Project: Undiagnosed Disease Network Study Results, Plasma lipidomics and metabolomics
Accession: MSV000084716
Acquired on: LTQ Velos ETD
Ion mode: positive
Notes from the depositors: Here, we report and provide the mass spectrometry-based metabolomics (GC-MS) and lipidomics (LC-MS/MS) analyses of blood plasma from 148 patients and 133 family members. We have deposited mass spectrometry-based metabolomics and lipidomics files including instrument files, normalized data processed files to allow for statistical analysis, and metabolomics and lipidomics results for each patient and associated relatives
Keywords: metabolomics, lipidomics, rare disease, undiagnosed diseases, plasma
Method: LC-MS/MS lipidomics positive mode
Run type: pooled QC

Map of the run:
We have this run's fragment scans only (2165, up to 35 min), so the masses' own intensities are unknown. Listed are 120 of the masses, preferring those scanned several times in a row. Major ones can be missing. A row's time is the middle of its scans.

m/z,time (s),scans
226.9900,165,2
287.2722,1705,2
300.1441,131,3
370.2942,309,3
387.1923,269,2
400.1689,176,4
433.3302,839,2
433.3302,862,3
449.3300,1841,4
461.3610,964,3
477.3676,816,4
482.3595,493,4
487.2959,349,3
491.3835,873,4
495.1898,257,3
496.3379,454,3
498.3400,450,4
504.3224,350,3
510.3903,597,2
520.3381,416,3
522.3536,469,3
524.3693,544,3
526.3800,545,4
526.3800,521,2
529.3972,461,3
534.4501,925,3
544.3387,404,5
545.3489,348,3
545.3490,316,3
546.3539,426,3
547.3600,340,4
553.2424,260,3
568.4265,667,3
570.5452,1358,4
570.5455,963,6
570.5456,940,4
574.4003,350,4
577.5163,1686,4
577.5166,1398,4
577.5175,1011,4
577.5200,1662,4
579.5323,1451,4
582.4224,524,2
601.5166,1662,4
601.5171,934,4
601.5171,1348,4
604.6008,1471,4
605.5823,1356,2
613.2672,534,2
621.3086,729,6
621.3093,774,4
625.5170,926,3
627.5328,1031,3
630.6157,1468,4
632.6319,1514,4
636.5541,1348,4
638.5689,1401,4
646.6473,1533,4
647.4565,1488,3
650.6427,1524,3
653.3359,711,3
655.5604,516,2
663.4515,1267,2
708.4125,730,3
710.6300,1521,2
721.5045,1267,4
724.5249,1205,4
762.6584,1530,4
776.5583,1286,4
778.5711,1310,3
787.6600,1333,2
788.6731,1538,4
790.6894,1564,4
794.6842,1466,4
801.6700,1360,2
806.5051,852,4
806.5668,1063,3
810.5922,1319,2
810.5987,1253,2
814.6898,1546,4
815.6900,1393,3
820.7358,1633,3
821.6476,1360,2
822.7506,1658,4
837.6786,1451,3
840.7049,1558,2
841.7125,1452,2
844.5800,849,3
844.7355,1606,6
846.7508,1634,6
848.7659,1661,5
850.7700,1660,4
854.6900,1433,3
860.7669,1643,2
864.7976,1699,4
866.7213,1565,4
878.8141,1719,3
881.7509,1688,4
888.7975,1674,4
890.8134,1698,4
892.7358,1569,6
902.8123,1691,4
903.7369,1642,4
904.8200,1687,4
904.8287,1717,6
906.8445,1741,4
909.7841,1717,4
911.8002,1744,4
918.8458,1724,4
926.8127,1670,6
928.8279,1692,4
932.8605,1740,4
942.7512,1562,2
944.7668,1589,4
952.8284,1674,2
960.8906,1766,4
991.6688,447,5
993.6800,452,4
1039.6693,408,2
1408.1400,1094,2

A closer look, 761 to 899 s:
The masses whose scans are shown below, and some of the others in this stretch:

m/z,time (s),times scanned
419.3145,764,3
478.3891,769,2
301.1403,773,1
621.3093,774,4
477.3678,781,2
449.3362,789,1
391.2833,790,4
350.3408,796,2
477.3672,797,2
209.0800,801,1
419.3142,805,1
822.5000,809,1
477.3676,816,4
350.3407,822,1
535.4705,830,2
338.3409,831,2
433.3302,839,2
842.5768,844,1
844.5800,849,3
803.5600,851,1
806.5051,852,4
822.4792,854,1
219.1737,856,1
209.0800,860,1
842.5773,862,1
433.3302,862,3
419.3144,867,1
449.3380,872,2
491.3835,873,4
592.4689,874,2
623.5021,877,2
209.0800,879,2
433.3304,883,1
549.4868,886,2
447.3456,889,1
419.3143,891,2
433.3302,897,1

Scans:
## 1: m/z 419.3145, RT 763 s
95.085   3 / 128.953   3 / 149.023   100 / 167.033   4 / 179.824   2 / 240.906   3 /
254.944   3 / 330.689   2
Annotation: Ion formula C26H43O4+; adduct and structure open.
Fragment ions: 149.023 = C8H5O3+
Possible structures for C26H42O4 [M+H]+ (probability): Diisononyl phthalate, CC(C)CCCCCCOC(=O)c1ccccc1C(=O)OCCCCCCC(C)C 0.14; CCCCC(C)COC(=O)c1ccccc1C(=O)OCCC(C)CC(C)CCCC 0.10; Dinonyl phthalate, CCCCCCCCCOC(=O)c1ccccc1C(=O)OCCCCCCCCC 0.08; Octyl decyl phthalate, CCCCCCCCCCOC(=O)c1ccccc1C(=O)OCCCCCCCC 0.07; 1-O-heptyl 2-O-(9-methyldecyl) benzene-1,2-dicarboxylate, CCCCCCCOC(=O)c1ccccc1C(=O)OCCCCCCCCC(C)C 0.05; something else 0.56

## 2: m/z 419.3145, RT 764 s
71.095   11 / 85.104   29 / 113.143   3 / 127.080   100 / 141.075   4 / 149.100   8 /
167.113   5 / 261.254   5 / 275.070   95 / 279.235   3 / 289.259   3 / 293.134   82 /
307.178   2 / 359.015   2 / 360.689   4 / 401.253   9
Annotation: Ion formula C26H43O4+; adduct and structure open. This scan alone may not settle the call. Some main peaks are unassigned, so the spectrum may be mixed.

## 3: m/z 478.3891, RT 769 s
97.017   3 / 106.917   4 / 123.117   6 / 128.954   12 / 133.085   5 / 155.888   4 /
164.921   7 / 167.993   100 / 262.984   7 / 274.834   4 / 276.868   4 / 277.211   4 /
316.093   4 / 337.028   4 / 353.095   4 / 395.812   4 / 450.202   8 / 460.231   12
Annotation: Best ion formula, uncertain: C29H52NO4+. This scan alone may not settle the call. Some main peaks are unassigned, so the spectrum may be mixed.

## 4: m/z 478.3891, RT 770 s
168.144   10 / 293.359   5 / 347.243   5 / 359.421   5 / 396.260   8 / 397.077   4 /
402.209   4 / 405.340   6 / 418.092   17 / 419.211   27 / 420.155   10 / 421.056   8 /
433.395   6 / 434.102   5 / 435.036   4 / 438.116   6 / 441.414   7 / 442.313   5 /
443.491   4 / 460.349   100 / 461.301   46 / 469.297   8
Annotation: Best ion formula, uncertain: C29H52NO4+. This scan alone may not settle the call. Some main peaks are unassigned, so the spectrum may be mixed.

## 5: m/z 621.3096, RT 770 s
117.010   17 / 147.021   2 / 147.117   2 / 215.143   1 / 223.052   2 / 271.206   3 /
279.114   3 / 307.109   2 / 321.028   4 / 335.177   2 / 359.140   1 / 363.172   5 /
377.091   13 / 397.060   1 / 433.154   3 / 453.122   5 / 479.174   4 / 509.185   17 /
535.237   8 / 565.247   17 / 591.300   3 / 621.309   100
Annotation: C33H51O7P2+; most likely C33H50O7P2 as [M+H]+. No structure assigned. This scan alone may not settle the call.
Fragment ions: 621.309 = C33H51O7P2+ (precursor); 591.300 = C32H49O6P2+ loss of CH2O; 565.247 = C29H43O7P2+ loss of C4H8; 535.237 = C28H41O6P2+ loss of C5H10O; 509.185 = C25H35O7P2+; 479.174 = C24H33O6P2+; 453.122 = C21H27O7P2+; 433.154 = C19H31O7P2+; 397.060 = C17H19O7P2+; 377.091 = C15H23O7P2+; 363.172 = C20H28O4P+; 359.140 = C20H24O4P+; 335.177 = C19H28O3P+; 321.028 = C11H15O7P2+; 307.109 = C16H20O4P+; 279.114 = C15H20O3P+; 271.206 = C19H27O+; 223.052 = C11H12O3P+; 215.143 = C15H19O+; 147.117 = C11H15+; 147.021 = C5H8O3P+
Possible structures for C33H50O7P2 [M+H]+ (probability): CC(C)(C)c1ccc(OP2OCC3(CO2)COP(=O)(Oc2ccc(C(C)(C)C)cc2C(C)(C)C)OC3)c(C(C)(C)C)c1 0.29; CC(C)(C)c1ccc(OP2(=O)OCC3(CO2)COP(=O)(c2ccc(C(C)(C)C)cc2C(C)(C)C)OC3)c(C(C)(C)C)c1 (in silico) 0.03; something else 0.68

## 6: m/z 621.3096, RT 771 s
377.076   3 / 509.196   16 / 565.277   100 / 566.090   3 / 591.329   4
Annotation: Ion formula C33H51O7P2+; adduct and structure open. This scan alone may not settle the call. Some main peaks are unassigned, so the spectrum may be mixed.

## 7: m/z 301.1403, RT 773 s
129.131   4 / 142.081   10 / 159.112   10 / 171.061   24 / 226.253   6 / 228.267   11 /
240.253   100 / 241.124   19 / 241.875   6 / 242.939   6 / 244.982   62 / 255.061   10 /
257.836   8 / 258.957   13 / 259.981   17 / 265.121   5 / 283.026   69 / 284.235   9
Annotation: Ion formula C16H22NaO4+; adduct and structure open. Another ion of the same compound would help confirm this.

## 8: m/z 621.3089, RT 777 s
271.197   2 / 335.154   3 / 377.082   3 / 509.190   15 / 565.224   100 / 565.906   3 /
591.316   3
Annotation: Ion formula C33H51O7P2+; adduct and structure open. This scan alone may not settle the call. Some main peaks are unassigned, so the spectrum may be mixed.

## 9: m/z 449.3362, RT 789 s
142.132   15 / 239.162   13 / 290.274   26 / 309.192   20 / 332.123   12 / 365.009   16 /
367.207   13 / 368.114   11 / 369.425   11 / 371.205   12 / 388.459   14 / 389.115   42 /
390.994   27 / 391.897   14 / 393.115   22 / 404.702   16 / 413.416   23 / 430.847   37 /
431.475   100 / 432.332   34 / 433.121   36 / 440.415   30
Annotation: Best ion formula, uncertain: C26H45N2O4+. This scan alone may not settle the call. Some main peaks are unassigned, so the spectrum may be mixed.

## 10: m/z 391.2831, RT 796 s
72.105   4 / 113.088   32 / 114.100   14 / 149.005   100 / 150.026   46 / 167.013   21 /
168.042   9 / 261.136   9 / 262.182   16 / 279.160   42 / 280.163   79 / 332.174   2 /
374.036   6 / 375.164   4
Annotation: Best ion formula, uncertain: C24H39O4+. Some main peaks are unassigned, so the spectrum may be mixed.

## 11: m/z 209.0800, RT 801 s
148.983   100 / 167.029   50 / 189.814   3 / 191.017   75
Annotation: Best ion formula, uncertain: C11H13O4+. Some main peaks are unassigned, so the spectrum may be mixed.

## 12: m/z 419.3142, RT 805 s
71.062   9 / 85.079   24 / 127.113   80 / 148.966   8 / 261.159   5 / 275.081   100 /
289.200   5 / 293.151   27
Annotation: Ion formula C26H43O4+; adduct and structure open. This scan alone may not settle the call. Some main peaks are unassigned, so the spectrum may be mixed.

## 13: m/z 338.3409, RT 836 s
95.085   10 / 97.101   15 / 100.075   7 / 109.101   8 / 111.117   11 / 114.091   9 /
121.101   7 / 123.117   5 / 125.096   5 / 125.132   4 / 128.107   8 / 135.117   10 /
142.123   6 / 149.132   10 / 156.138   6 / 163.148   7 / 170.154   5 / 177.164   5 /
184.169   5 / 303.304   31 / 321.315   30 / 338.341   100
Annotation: [M+H]+ of FA 22:1 amide, C22H43NO; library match, given at the level the spectrum supports.
Fragment ions: 338.341 = C22H44NO+ (precursor); 321.315 = C22H41O+ loss of NH3; 303.304 = C22H39+ loss of H2O + NH3; 184.169 = C11H22NO+; 177.164 = C13H21+; 170.154 = C10H20NO+; 163.148 = C12H19+; 156.138 = C9H18NO+; 149.132 = C11H17+; 142.123 = C8H16NO+; 135.117 = C10H15+; 128.107 = C7H14NO+; 125.132 = C9H17+; 123.117 = C9H15+; 121.101 = C9H13+; 114.091 = C6H12NO+; 111.117 = C8H15+; 109.101 = C8H13+; 97.101 = C7H13+

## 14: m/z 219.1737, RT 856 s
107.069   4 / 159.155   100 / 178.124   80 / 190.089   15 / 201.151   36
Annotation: Ion formula C15H23O+; adduct and structure open. This scan alone may not settle the call. Some main peaks are unassigned, so the spectrum may be mixed.

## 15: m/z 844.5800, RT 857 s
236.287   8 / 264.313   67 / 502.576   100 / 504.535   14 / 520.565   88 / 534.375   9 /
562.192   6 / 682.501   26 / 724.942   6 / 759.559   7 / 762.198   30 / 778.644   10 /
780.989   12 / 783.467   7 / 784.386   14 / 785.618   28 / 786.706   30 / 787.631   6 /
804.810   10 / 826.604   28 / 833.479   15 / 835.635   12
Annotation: Best ion formula, uncertain: C49H83NO8P+. This scan alone may not settle the call.

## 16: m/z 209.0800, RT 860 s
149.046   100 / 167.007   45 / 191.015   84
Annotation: Best ion formula, uncertain: C11H13O4+. Some main peaks are unassigned, so the spectrum may be mixed.

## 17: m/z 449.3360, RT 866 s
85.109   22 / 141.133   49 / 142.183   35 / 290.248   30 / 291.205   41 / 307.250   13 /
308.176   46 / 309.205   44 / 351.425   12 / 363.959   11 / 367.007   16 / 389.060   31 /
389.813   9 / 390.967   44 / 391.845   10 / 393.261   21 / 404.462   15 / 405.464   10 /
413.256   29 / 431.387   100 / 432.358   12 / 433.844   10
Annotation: Ion formula C26H45N2O4+; adduct and structure open. This scan alone may not settle the call. Some main peaks are unassigned, so the spectrum may be mixed.

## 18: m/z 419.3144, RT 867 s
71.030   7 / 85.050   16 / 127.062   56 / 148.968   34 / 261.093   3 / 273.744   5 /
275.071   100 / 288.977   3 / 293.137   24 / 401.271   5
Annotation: Ion formula C26H43O4+; adduct and structure open. This scan alone may not settle the call. Some main peaks are unassigned, so the spectrum may be mixed.

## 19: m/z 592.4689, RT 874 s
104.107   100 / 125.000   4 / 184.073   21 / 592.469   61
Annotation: [M+H]+ of LPC O-24:1, C32H66NO6P.
Fragment ions: 592.469 = C32H67NO6P+ (precursor); 184.073 = C5H15NO4P+; 104.107 = C5H14NO+

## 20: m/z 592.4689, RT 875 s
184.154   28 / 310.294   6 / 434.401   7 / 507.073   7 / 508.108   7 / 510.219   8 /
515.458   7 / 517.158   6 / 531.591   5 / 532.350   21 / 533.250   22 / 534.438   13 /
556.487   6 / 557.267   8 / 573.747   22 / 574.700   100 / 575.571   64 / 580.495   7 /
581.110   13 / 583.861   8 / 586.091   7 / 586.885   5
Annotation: Ion formula C32H67NO6P+; adduct and structure open. This scan alone may not settle the call. Some main peaks are unassigned, so the spectrum may be mixed.

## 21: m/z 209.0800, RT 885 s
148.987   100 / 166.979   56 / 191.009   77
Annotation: Best ion formula, uncertain: C11H13O4+. This scan alone may not settle the call. Some main peaks are unassigned, so the spectrum may be mixed.

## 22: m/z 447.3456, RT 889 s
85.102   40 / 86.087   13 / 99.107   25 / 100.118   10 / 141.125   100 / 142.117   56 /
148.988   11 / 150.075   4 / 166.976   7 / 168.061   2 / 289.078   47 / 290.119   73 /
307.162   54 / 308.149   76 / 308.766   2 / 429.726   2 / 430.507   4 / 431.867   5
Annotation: Best ion formula, uncertain: C28H47O4+. This scan alone may not settle the call. Some main peaks are unassigned, so the spectrum may be mixed.

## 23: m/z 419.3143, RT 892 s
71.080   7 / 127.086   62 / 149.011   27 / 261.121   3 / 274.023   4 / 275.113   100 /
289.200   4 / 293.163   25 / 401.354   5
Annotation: Ion formula C26H43O4+; adduct and structure open. This scan alone may not settle the call. Some main peaks are unassigned, so the spectrum may be mixed.

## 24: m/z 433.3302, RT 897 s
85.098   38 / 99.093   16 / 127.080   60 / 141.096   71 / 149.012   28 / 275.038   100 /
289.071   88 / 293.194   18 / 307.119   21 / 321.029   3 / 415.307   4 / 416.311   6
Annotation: Best ion formula, uncertain: C27H45O4+. This scan alone may not settle the call. Some main peaks are unassigned, so the spectrum may be mixed.

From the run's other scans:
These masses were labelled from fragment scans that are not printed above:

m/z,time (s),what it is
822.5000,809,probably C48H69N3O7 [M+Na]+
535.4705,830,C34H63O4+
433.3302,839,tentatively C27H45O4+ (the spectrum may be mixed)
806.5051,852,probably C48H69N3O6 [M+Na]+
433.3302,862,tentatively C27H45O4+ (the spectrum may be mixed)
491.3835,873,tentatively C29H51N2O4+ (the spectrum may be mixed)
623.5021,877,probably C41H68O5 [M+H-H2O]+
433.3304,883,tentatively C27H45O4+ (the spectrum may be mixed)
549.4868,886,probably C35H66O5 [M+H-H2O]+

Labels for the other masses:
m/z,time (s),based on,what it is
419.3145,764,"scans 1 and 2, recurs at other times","C26H43O4+ (perhaps background, or a peak's tail)"
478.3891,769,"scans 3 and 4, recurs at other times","tentatively C29H52NO4+ (the spectrum may be mixed) (perhaps background, or a peak's tail)"
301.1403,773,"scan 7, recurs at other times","probably C16H22NaO4+ (perhaps background, or a peak's tail)"
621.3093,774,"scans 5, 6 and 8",probably C33H50O7P2 [M+H]+
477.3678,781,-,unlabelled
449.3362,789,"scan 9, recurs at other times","tentatively C26H45N2O4+ (the spectrum may be mixed) (perhaps background, or a peak's tail)"
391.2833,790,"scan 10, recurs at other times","tentatively C24H39O4+ (the spectrum may be mixed) (perhaps background, or a peak's tail)"
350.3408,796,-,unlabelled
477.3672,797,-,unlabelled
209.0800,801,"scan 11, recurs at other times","tentatively C11H13O4+ (the spectrum may be mixed) (perhaps background, or a peak's tail)"
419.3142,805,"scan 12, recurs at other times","probably C26H43O4+ (the spectrum may be mixed) (perhaps background, or a peak's tail)"
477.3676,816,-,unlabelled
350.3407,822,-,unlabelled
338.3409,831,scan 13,"putatively FA 22:1 amide, C22H43NO [M+H]+, usually a lab contaminant"
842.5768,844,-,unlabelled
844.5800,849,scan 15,tentatively C49H83NO8P+
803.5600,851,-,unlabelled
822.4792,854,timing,probably [M+K]+ of the molecule that gives 806.5051 (C48H69N3O6)
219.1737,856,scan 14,probably C15H23O+ (the spectrum may be mixed)
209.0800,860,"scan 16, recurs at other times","tentatively C11H13O4+ (the spectrum may be mixed) (perhaps background, or a peak's tail)"
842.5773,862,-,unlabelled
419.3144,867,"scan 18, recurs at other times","probably C26H43O4+ (the spectrum may be mixed) (perhaps background, or a peak's tail)"
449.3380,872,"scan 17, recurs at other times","probably C26H45N2O4+ (the spectrum may be mixed) (perhaps background, or a peak's tail)"
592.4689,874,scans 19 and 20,"LPC O-24:1, C32H66NO6P [M+H]+"
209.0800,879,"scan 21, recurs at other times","tentatively C11H13O4+ (the spectrum may be mixed) (perhaps background, or a peak's tail)"
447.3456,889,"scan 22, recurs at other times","tentatively C28H47O4+ (the spectrum may be mixed) (perhaps background, or a peak's tail)"
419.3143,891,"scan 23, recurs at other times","probably C26H43O4+ (the spectrum may be mixed) (perhaps background, or a peak's tail)"
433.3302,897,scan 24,tentatively C27H45O4+ (the spectrum may be mixed)

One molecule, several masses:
- At 852 s, 2 masses probably come from one molecule, C48H69N3O6: 806.5051 [M+Na]+ and 822.4792 [M+K]+.